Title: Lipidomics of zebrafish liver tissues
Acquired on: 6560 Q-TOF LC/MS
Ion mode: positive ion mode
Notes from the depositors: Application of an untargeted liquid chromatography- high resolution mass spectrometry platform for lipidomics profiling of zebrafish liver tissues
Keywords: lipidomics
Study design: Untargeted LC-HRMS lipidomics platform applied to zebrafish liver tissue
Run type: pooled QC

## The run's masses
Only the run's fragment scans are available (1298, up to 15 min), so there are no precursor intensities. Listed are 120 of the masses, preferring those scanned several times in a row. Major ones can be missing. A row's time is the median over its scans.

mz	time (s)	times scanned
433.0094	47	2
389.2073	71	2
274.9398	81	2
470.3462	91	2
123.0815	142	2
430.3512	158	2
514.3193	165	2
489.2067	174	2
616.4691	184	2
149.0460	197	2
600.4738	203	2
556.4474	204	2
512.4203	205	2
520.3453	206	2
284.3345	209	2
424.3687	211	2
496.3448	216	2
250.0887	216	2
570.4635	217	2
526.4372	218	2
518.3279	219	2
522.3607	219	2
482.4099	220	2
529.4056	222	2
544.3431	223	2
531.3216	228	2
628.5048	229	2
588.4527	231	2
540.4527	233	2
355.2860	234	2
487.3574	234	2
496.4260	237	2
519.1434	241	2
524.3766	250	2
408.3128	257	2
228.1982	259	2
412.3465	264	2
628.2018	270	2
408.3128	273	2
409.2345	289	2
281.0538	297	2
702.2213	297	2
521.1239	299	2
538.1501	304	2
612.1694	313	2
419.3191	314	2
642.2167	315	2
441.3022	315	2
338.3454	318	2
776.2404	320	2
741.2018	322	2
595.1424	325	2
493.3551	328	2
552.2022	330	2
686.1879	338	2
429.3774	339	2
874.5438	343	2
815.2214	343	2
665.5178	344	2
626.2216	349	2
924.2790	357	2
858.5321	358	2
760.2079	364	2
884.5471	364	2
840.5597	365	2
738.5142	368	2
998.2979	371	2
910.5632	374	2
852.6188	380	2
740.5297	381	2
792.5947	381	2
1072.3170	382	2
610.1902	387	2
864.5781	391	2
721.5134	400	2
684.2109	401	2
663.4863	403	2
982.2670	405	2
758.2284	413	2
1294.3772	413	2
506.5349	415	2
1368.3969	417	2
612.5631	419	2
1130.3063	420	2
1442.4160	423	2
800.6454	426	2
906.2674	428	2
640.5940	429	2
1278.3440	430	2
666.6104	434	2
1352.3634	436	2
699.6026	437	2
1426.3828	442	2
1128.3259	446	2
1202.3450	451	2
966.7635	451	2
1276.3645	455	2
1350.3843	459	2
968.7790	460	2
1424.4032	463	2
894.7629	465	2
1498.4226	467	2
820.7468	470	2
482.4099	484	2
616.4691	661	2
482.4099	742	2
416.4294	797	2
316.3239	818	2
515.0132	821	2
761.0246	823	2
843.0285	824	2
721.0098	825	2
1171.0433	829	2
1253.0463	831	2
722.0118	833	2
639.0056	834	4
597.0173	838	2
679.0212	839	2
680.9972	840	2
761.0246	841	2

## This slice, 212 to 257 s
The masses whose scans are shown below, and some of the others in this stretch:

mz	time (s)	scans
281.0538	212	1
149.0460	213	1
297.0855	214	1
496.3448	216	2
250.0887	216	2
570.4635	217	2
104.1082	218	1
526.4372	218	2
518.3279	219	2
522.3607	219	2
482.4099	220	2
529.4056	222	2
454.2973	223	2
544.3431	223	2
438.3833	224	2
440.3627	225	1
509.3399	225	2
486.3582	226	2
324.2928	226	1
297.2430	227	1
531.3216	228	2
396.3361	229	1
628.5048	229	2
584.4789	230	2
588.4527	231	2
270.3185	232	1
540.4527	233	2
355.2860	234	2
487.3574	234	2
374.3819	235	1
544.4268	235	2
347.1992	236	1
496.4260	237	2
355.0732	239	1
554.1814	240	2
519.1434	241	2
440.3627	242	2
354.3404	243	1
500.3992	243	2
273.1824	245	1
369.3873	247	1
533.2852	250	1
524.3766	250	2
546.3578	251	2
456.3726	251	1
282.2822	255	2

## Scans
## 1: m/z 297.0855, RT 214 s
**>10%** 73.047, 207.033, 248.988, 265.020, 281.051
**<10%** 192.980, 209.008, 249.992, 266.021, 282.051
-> Reads as siloxane background ion.

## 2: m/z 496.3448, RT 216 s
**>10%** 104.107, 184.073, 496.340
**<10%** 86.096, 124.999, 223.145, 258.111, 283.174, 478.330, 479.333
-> [M+H]+ of LPC 16:0, C24H50NO7P (rule-based lipid annotation). The spectrum gives chain length, not branching or attachment site.
Assigned peaks: m/z 496.340 precursor; m/z 478.330 C24H49NO6P+ (loss of H2O); m/z 184.073 C5H15NO4P+; m/z 104.107 C5H14NO+; m/z 86.096 C5H12N+

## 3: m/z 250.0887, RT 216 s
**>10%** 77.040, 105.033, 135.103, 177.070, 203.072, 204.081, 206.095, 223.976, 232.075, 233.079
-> [M+H]+ of C16H11NO2. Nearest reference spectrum 2-Cyano-3,3-diphenylacrylic acid, N#CC(C(=O)O)=C(c1ccccc1)c1ccccc1; the fit is partial, so an isomer is as likely.
Assigned peaks: m/z 232.075 C16H10NO+ (loss of H2O); m/z 204.081 C15H10N+ (loss of CH2O2); m/z 203.072 C15H9N+•; m/z 177.070 C14H9+ (loss of C2H3NO2); m/z 105.033 C7H5O+

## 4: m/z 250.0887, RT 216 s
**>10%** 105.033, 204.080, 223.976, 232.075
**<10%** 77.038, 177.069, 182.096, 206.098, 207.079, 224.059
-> [M+H]+ of C16H11NO2; best candidate, uncertain: 2-Cyano-3,3-diphenylacrylic acid, N#CC(C(=O)O)=C(c1ccccc1)c1ccccc1.
Assigned peaks: m/z 232.075 C16H10NO+ (loss of H2O); m/z 204.080 C15H10N+ (loss of CH2O2); m/z 105.033 C7H5O+; m/z 77.038 C6H5+
Chance of each structure for C16H11NO2 [M+H]+: 2-Cyano-3,3-diphenylacrylic acid, N#CC(C(=O)O)=C(c1ccccc1)c1ccccc1 (66%); other (34%)

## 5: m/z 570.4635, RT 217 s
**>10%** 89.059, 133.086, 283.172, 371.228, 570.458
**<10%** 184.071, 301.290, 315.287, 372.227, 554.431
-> Ion C29H64NO9+, likely [M+NH4]+ of C29H60O9; structure open. This scan alone may not settle the call.
Assigned peaks: m/z 570.458 precursor; m/z 371.228 C16H35O9+; m/z 301.290 C22H37+; m/z 133.086 C6H13O3+; m/z 89.059 C4H9O2+
Chance of each structure for C29H60O9 [M+NH4]+: CCCCCCCCCCCC(C)OCCOCCOCCOCCOCCOCCOCCOCCO (23%); CCCCCCCCCCCCCOCCOCCOCCOCCOCCOCCOCCOCCO (13%); CCCCCCCCCCC(CC)OCCOCCOCCOCCOCCOCCOCCOCCO (in silico) (3%); CCCCCCC(CCCCCC)OCCOCCOCCOCCOCCOCCOCCOCCO (in silico) (3%); other (58%)

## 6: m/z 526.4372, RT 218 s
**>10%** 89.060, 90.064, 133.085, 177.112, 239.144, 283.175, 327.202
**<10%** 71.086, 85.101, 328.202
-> Ion C27H60NO8+, likely [M+NH4]+ of C27H56O8; structure open. Class: Organooxygen compounds.
Assigned peaks: m/z 327.202 C14H31O8+; m/z 283.175 C12H27O7+; m/z 85.101 C6H13+; m/z 71.086 C5H11+
Chance of each structure for C27H56O8 [M+NH4]+: CCCCCCCCCCCCCOCCOCCOCCOCCOCCOCCOCCO (12%); CCCCCCCCCCCC(C)OCCOCCOCCOCCOCCOCCOCCO (in silico) (6%); other (82%)

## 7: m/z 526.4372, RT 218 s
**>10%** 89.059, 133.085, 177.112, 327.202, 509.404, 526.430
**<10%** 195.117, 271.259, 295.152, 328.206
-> Ion C27H60NO8+, likely [M+NH4]+ of C27H56O8; structure open. Class: Organooxygen compounds.
Assigned peaks: m/z 526.430 precursor; m/z 509.404 C27H57O8+ (loss of NH3); m/z 327.202 C14H31O8+; m/z 195.117 C15H15+

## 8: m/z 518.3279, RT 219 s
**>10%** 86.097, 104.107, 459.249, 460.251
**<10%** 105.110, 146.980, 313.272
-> Comes out with scan 2, and together they fit one molecule, C24H50NO7P, as [M+H]+ there and [M+Na]+ here. Likely the lipid LPC 16:0 (C24H50NO7P, [M+Na]+).
Assigned peaks: m/z 459.249 C21H41NaO7P+ (loss of C3H9N); m/z 313.272 C19H37O3+; m/z 104.107 C5H14NO+; m/z 86.097 C5H12N+

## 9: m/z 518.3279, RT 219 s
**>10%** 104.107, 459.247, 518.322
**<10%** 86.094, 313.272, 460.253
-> Elutes with scan 2, and the two masses fit one molecule, C24H50NO7P, as [M+H]+ there and [M+Na]+ here. Likely the lipid LPC 16:0 (C24H50NO7P, [M+Na]+).
Assigned peaks: m/z 518.322 precursor; m/z 459.247 C21H41NaO7P+ (loss of C3H9N); m/z 104.107 C5H14NO+

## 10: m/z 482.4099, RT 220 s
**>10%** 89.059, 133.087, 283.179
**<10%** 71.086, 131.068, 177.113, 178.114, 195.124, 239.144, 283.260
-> Ion C25H56NO7+, likely [M+NH4]+ of C25H52O7; structure open.
Assigned peaks: m/z 195.124 C8H19O5+; m/z 71.086 C5H11+
Chance of each structure for C25H52O7 [M+NH4]+: CCCCCCCCCCCCCOCCOCCOCCOCCOCCOCCO (15%); CCCCCCCCCCCC(C)OCCOCCOCCOCCOCCOCCO (in silico) (8%); other (77%)

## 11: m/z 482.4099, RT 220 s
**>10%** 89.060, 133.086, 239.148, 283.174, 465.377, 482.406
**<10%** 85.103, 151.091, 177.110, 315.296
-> Ion C25H56NO7+, likely [M+NH4]+ of C25H52O7; structure open. Class: Organooxygen compounds.
Assigned peaks: m/z 482.406 precursor; m/z 465.377 C25H53O7+ (loss of NH3); m/z 283.174 C12H27O7+; m/z 239.148 C10H23O6+
Chance of each structure for C25H52O7 [M+NH4]+: CCCCCCCCCCCCCOCCOCCOCCOCCOCCOCCO (28%); CCCCCCCCCCCC(C)OCCOCCOCCOCCOCCOCCO (in silico) (6%); other (66%)

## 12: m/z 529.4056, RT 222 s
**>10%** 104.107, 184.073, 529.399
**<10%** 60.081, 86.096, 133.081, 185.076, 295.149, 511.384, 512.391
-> By mass alone: 104.107 C5H14NO+, 86.096 C5H12N+, 60.081 C3H10N+. Possible markers: 104.107 (choline).

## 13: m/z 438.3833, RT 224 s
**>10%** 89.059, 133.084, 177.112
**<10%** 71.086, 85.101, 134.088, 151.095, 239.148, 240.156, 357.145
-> Ion C23H52NO6+, likely [M+NH4]+ of C23H48O6; structure open.
Assigned peaks: m/z 239.148 C10H23O6+; m/z 85.101 C6H13+; m/z 71.086 C5H11+
Chance of each structure for C23H48O6 [M+NH4]+: 2-[2-[2-[2-(2-tridecoxyethoxy)ethoxy]ethoxy]ethoxy]ethanol, CCCCCCCCCCCCCOCCOCCOCCOCCOCCO (13%); CCCCCCCCCCCC(C)OCCOCCOCCOCCOCCO (in silico) (8%); CCCCCCCC(CCCCC)OCCOCCOCCOCCOCCO (3%); other (76%)

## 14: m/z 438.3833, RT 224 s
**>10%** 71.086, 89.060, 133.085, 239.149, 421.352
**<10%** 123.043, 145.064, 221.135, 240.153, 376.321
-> Ion C23H52NO6+, likely [M+NH4]+ of C23H48O6; structure open.
Assigned peaks: m/z 421.352 C23H49O6+ (loss of NH3); m/z 239.149 C10H23O6+; m/z 71.086 C5H11+
Chance of each structure for C23H48O6 [M+NH4]+: 2-[2-[2-[2-(2-tridecoxyethoxy)ethoxy]ethoxy]ethoxy]ethanol, CCCCCCCCCCCCCOCCOCCOCCOCCOCCO (15%); CCCCCCCCCCCC(C)OCCOCCOCCOCCOCCO (in silico) (5%); other (80%)

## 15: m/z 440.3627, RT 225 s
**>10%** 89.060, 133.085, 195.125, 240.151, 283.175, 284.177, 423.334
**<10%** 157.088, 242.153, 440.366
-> Tentatively CCCCCCCCCCOCCOCCOCCOCCOCCOCCO or a related isomer (C22H46O7, [M+NH4]+).
Assigned peaks: m/z 423.334 C22H47O7+ (loss of NH3); m/z 283.175 C12H27O7+; m/z 195.125 C11H17NO2+•; m/z 133.085 C6H13O3+; m/z 89.060 C4H9O2+
Chance of each structure for C22H46O7 [M+NH4]+: CCCCCCCCCCOCCOCCOCCOCCOCCOCCO (42%); CCCCCCCCC(C)OCCOCCOCCOCCOCCOCCO (in silico) (5%); CCCCCC(CCC)COCCOCCOCCOCCOCCOCCO (5%); other (48%)

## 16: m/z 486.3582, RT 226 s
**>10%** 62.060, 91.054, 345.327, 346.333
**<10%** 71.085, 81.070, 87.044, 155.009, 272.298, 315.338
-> Formula candidates: C25H48N3O6+, score 0.12. By mass alone: 91.054 C7H7+, 87.044 C4H7O2+, 62.060 C2H8NO+. Possible markers: 91.054 (benzyl or tropylium).

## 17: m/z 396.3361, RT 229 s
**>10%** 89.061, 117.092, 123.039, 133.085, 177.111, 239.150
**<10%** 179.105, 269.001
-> Ion formula probably C20H46NO6+.
Assigned peaks: m/z 239.150 C10H23O6+; m/z 179.105 C11H15O2+; m/z 177.111 C8H17O4+; m/z 133.085 C6H13O3+; m/z 89.061 C4H9O2+
Chance of each structure for C20H42O6 [M+NH4]+: 2-[2-[2-[2-(2-decoxyethoxy)ethoxy]ethoxy]ethoxy]ethanol, CCCCCCCCCCOCCOCCOCCOCCOCCO (39%); other (61%)

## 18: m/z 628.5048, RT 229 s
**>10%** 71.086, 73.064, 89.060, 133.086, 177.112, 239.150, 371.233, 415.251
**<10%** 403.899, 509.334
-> Tentatively CCCCCCCCCCCCCCOCCOCCOCCOCCOCCOCCOCCOCCOCCO or a related isomer (C32H66O10, [M+NH4]+).
Assigned peaks: m/z 415.251 C18H39O10+; m/z 239.150 C10H23O6+; m/z 177.112 C8H17O4+; m/z 133.086 C6H13O3+; m/z 89.060 C4H9O2+; m/z 73.064 C4H9O+; m/z 71.086 C5H11+
Chance of each structure for C32H66O10 [M+NH4]+: CCCCCCCCCCCCCCOCCOCCOCCOCCOCCOCCOCCOCCOCCO (43%); other (57%)

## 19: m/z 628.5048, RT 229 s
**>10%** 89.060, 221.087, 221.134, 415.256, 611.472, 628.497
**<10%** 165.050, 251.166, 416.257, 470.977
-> Ion formula probably C32H70NO10+. This scan alone may not settle the call.

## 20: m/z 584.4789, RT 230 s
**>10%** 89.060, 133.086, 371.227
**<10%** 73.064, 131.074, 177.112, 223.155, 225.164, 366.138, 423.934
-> Ion C30H66NO9+, likely [M+NH4]+ of C30H62O9; structure open.
Assigned peaks: m/z 371.227 C16H35O9+; m/z 225.164 C17H21+; m/z 177.112 C8H17O4+; m/z 133.086 C6H13O3+; m/z 89.060 C4H9O2+; m/z 73.064 C4H9O+
Chance of each structure for C30H62O9 [M+NH4]+: CCCCCCCCCCCCCCOCCOCCOCCOCCOCCOCCOCCOCCO (52%); other (48%)

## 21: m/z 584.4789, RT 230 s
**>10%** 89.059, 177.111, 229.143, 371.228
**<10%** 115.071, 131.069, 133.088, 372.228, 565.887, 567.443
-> Ion C30H66NO9+, likely [M+NH4]+ of C30H62O9; structure open.
Assigned peaks: m/z 567.443 C30H63O9+ (loss of NH3); m/z 371.228 C16H35O9+; m/z 229.143 C12H21O4+; m/z 177.111 C8H17O4+; m/z 131.069 C6H11O3+; m/z 89.059 C4H9O2+
Chance of each structure for C30H62O9 [M+NH4]+: CCCCCCCCCCCCCCOCCOCCOCCOCCOCCOCCOCCOCCO (43%); CCCCCCCCCCCCC(C)OCCOCCOCCOCCOCCOCCOCCOCCO (in silico) (5%); other (52%)

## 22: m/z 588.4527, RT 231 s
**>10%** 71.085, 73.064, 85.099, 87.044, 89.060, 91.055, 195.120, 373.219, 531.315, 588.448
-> Ion formula probably C32H62NO8+. This scan alone may not settle the call.
Assigned peaks: m/z 588.448 precursor; m/z 373.219 C19H33O7+; m/z 91.055 C7H7+; m/z 87.044 C4H7O2+; m/z 73.064 C4H9O+; m/z 71.085 C5H11+

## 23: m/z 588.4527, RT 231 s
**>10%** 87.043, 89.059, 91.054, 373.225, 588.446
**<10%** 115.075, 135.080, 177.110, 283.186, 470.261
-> Ion formula probably C32H62NO8+. This scan alone may not settle the call.

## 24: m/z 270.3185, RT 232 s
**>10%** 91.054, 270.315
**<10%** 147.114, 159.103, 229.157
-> Ion formula probably C18H40N+.

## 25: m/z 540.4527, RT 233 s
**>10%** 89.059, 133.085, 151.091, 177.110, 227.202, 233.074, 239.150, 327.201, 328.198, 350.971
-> Tentatively CCCCCCCCCCCCCCOCCOCCOCCOCCOCCOCCOCCO or a related isomer (C28H58O8, [M+NH4]+). This scan alone may not settle the call.
Assigned peaks: m/z 328.198 C13H30NO8+; m/z 327.201 C14H31O8+; m/z 239.150 C10H23O6+; m/z 227.202 C14H27O2+

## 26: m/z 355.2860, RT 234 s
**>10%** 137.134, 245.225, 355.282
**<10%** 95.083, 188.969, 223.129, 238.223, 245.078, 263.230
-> A weak lead: MG 18:2, C21H38O4, [M+H]+.

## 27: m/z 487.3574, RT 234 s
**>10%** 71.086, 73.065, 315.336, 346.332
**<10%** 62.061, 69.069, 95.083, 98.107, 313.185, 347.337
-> Formula candidates: C29H47N2O4+, score 0.87. Under C29H47N2O4+: fragment formulas: 73.065 C4H9O+, 71.086 C5H11+, 69.069 C5H9+.

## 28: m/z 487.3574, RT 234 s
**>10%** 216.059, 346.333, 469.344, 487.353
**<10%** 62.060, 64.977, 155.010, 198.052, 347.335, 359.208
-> Neutral losses: H2O to 469.344, C2H8NO4P to 346.333. By mass alone: 62.060 C2H8NO+.

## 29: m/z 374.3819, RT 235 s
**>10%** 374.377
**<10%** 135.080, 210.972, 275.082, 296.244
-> Ion formula probably C26H48N+. This scan alone may not settle the call.

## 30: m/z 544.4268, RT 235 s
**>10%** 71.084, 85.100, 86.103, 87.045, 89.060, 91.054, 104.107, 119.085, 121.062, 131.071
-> By mass alone: 119.085 C9H11+, 104.107 C5H14NO+, 91.054 C7H7+, 89.060 C4H9O2+, 87.045 C4H7O2+, 85.100 C6H13+, 71.084 C5H11+. Possible markers: 104.107 (choline), 91.054 (benzyl or tropylium), 89.060 (polyethylene glycol unit).

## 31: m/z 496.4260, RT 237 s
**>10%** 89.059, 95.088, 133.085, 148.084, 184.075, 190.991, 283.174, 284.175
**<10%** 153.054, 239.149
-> Ion formula probably C26H58NO7+.
Assigned peaks: m/z 283.174 C12H27O7+; m/z 239.149 C10H23O6+; m/z 153.054 C8H9O3+
Chance of each structure for C26H54O7 [M+NH4]+: 3,6,9,12,15,18-Hexaoxadotriacontan-1-ol, CCCCCCCCCCCCCCOCCOCCOCCOCCOCCOCCO (27%); CCCCCCCCCCCCC(C)OCCOCCOCCOCCOCCOCCO (in silico) (6%); other (67%)

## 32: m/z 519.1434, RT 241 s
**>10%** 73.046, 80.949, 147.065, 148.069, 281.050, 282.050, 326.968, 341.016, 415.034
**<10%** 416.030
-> Reads as siloxane background ion.

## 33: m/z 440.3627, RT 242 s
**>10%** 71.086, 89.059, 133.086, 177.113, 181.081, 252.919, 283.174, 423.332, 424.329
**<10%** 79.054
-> Tentatively CCCCCCCCCCOCCOCCOCCOCCOCCOCCO or a related isomer (C22H46O7, [M+NH4]+).
Assigned peaks: m/z 424.329 C21H46NO7+ (loss of CH4); m/z 423.332 C22H47O7+ (loss of NH3); m/z 283.174 C12H27O7+; m/z 177.113 C8H17O4+; m/z 133.086 C6H13O3+; m/z 89.059 C4H9O2+; m/z 79.054 C6H7+; m/z 71.086 C5H11+
Chance of each structure for C22H46O7 [M+NH4]+: CCCCCCCCCCOCCOCCOCCOCCOCCOCCO (42%); CCCCCCCCC(C)OCCOCCOCCOCCOCCOCCO (in silico) (5%); CCCCCC(CCC)COCCOCCOCCOCCOCCOCCO (5%); other (48%)

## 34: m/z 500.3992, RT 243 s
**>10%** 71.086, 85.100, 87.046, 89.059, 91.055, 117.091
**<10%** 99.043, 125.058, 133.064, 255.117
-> By mass alone: 117.091 C6H13O2+, 91.055 C7H7+, 89.059 C4H9O2+, 85.100 C6H13+, 71.086 C5H11+. Possible markers: 91.055 (benzyl or tropylium), 89.059 (polyethylene glycol unit).

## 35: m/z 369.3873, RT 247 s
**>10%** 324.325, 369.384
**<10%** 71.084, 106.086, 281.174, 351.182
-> Ion C23H49N2O+, likely [M+H]+ of C23H48N2O; structure open.
Assigned peaks: m/z 369.384 precursor; m/z 324.325 C21H42NO+ (loss of C2H7N)
Chance of each structure for C23H48N2O [M+H]+: Stearamidopropyl dimethylamine, CCCCCCCCCCCCCCCCCC(=O)NCCCN(C)C (41%); N-[3-(dimethylamino)propyl]-16-methylheptadecanamide, CC(C)CCCCCCCCCCCCCCC(=O)NCCCN(C)C (22%); N-[1-(dimethylamino)propan-2-yl]octadecanamide, CCCCCCCCCCCCCCCCCC(=O)NC(C)CN(C)C (10%); other (27%)

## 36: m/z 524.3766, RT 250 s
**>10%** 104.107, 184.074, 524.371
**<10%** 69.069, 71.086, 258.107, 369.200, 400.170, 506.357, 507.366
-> Fragments are those of a lysophosphatidylcholine. Mass fits LPC 18:0, C26H54NO7P, as [M+H]+.
Assigned peaks: m/z 524.371 precursor; m/z 506.357 C26H53NO6P+ (loss of H2O); m/z 184.074 C5H15NO4P+; m/z 104.107 C5H14NO+; m/z 71.086 C5H11+; m/z 69.069 C5H9+

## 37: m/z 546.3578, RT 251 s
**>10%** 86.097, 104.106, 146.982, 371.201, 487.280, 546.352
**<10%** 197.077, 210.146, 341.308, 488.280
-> Comes out with scan 36, and together they fit one molecule, C26H54NO7P, as [M+H]+ there and [M+Na]+ here. The ion is then C26H54NNaO7P+.
Assigned peaks: m/z 546.352 precursor; m/z 487.280 C23H45NaO7P+ (loss of C3H9N); m/z 210.146 C10H21NNaO2+; m/z 146.982 C2H5NaO4P+; m/z 104.106 C5H14NO+; m/z 86.097 C5H12N+

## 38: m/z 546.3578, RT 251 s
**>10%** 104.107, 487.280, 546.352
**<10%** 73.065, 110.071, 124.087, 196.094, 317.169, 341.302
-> Comes out with scan 36, and together they fit one molecule, C26H54NO7P, as [M+H]+ there and [M+Na]+ here. A weak lead: LPC 18:0, C26H54NO7P, [M+Na]+.
Assigned peaks: m/z 546.352 precursor; m/z 487.280 C23H45NaO7P+ (loss of C3H9N); m/z 196.094 C8H15NNaO3+; m/z 104.107 C5H14NO+; m/z 73.065 C4H9O+

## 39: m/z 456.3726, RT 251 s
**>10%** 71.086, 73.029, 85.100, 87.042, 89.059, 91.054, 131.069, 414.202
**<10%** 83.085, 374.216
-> Ion formula probably C26H50NO5+. This scan alone may not settle the call.
Assigned peaks: m/z 131.069 C6H11O3+; m/z 91.054 C7H7+; m/z 85.100 C6H13+; m/z 83.085 C6H11+; m/z 73.029 C3H5O2+; m/z 71.086 C5H11+

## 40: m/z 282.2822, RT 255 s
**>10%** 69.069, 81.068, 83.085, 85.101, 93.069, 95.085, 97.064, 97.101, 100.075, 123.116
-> A weak lead: FA 18:1 amide, C18H35NO, [M+H]+.
Assigned peaks: m/z 123.116 C9H15+; m/z 100.075 C5H10NO+; m/z 97.101 C7H13+; m/z 95.085 C7H11+; m/z 93.069 C7H9+; m/z 85.101 C6H13+; m/z 83.085 C6H11+; m/z 69.069 C5H9+

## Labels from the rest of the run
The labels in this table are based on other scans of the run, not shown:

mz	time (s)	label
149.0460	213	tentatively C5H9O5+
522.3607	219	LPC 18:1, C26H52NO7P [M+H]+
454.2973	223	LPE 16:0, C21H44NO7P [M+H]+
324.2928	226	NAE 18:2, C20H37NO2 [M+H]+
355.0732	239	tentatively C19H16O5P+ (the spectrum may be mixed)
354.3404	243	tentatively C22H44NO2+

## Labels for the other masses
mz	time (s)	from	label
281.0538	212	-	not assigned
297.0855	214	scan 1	probably a siloxane background ion
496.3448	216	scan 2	LPC 16:0, C24H50NO7P [M+H]+
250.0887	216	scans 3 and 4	tentatively 2-Cyano-3,3-diphenylacrylic acid or an isomer, C16H11NO2 [M+H]+
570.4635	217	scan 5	probably C29H60O9 [M+NH4]+
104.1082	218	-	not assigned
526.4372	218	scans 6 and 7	probably C27H56O8 [M+NH4]+
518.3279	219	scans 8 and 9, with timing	probably [M+Na]+ of the molecule that gives 496.3448 (LPC 16:0)
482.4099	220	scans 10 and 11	probably C25H52O7 [M+NH4]+
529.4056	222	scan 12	not assigned
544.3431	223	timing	probably [M+Na]+ of the molecule that gives 522.3607 (LPC 18:1)
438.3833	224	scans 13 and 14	probably C23H48O6 [M+NH4]+
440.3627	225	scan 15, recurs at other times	tentatively CCCCCCCCCCOCCOCCOCCOCCOCCOCCO or an isomer, C22H46O7 [M+NH4]+, usually a lab contaminant (perhaps background, or a peak's tail)
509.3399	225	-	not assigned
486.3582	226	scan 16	not assigned
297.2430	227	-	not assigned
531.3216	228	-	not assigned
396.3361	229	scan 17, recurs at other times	tentatively C20H46NO6+ (perhaps background, or a peak's tail)
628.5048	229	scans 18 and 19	tentatively CCCCCCCCCCCCCCOCCOCCOCCOCCOCCOCCOCCOCCOCCO or an isomer, C32H66O10 [M+NH4]+, usually a lab contaminant
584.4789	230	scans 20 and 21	probably C30H62O9 [M+NH4]+
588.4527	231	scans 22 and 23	tentatively C32H62NO8+, in a PEG-type series, so probably a contaminant
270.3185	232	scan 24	tentatively C18H40N+
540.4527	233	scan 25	tentatively CCCCCCCCCCCCCCOCCOCCOCCOCCOCCOCCOCCO or an isomer, C28H58O8 [M+NH4]+, usually a lab contaminant
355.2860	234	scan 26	tentatively MG 18:2, C21H38O4 [M+H]+
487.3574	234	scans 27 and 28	not assigned
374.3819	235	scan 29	tentatively C26H48N+
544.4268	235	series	likely a PEG-type polymer or detergent, in a series 44.026 Da apart in neutral mass
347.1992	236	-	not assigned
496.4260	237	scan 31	tentatively C26H58NO7+
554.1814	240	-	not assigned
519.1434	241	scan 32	probably a siloxane background ion
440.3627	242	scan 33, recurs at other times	tentatively CCCCCCCCCCOCCOCCOCCOCCOCCOCCO or an isomer, C22H46O7 [M+NH4]+, usually a lab contaminant (perhaps background, or a peak's tail)
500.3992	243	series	likely a PEG-type polymer or detergent, in a series 44.026 Da apart in neutral mass
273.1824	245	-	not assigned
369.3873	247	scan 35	probably C23H48N2O [M+H]+
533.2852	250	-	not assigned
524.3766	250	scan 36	LPC 18:0, C26H54NO7P [M+H]+
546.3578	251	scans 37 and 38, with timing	probably [M+Na]+ of the molecule that gives 524.3766 (LPC 18:0)
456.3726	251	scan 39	tentatively C26H50NO5+, in a PEG-type series, so probably a contaminant
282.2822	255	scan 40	tentatively FA 18:1 amide, C18H35NO [M+H]+, usually a lab contaminant

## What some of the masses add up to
- At 216 s, 2 masses probably come from one molecule, LPC 16:0 (C24H50NO7P): 496.3448 [M+H]+ and 518.3279 [M+Na]+.
- At 219 s, 2 masses probably come from one molecule, LPC 18:1 (C26H52NO7P): 522.3607 [M+H]+ and 544.3431 [M+Na]+.
- At 250 s, 2 masses probably come from one molecule, LPC 18:0 (C26H54NO7P): 524.3766 [M+H]+ and 546.3578 [M+Na]+.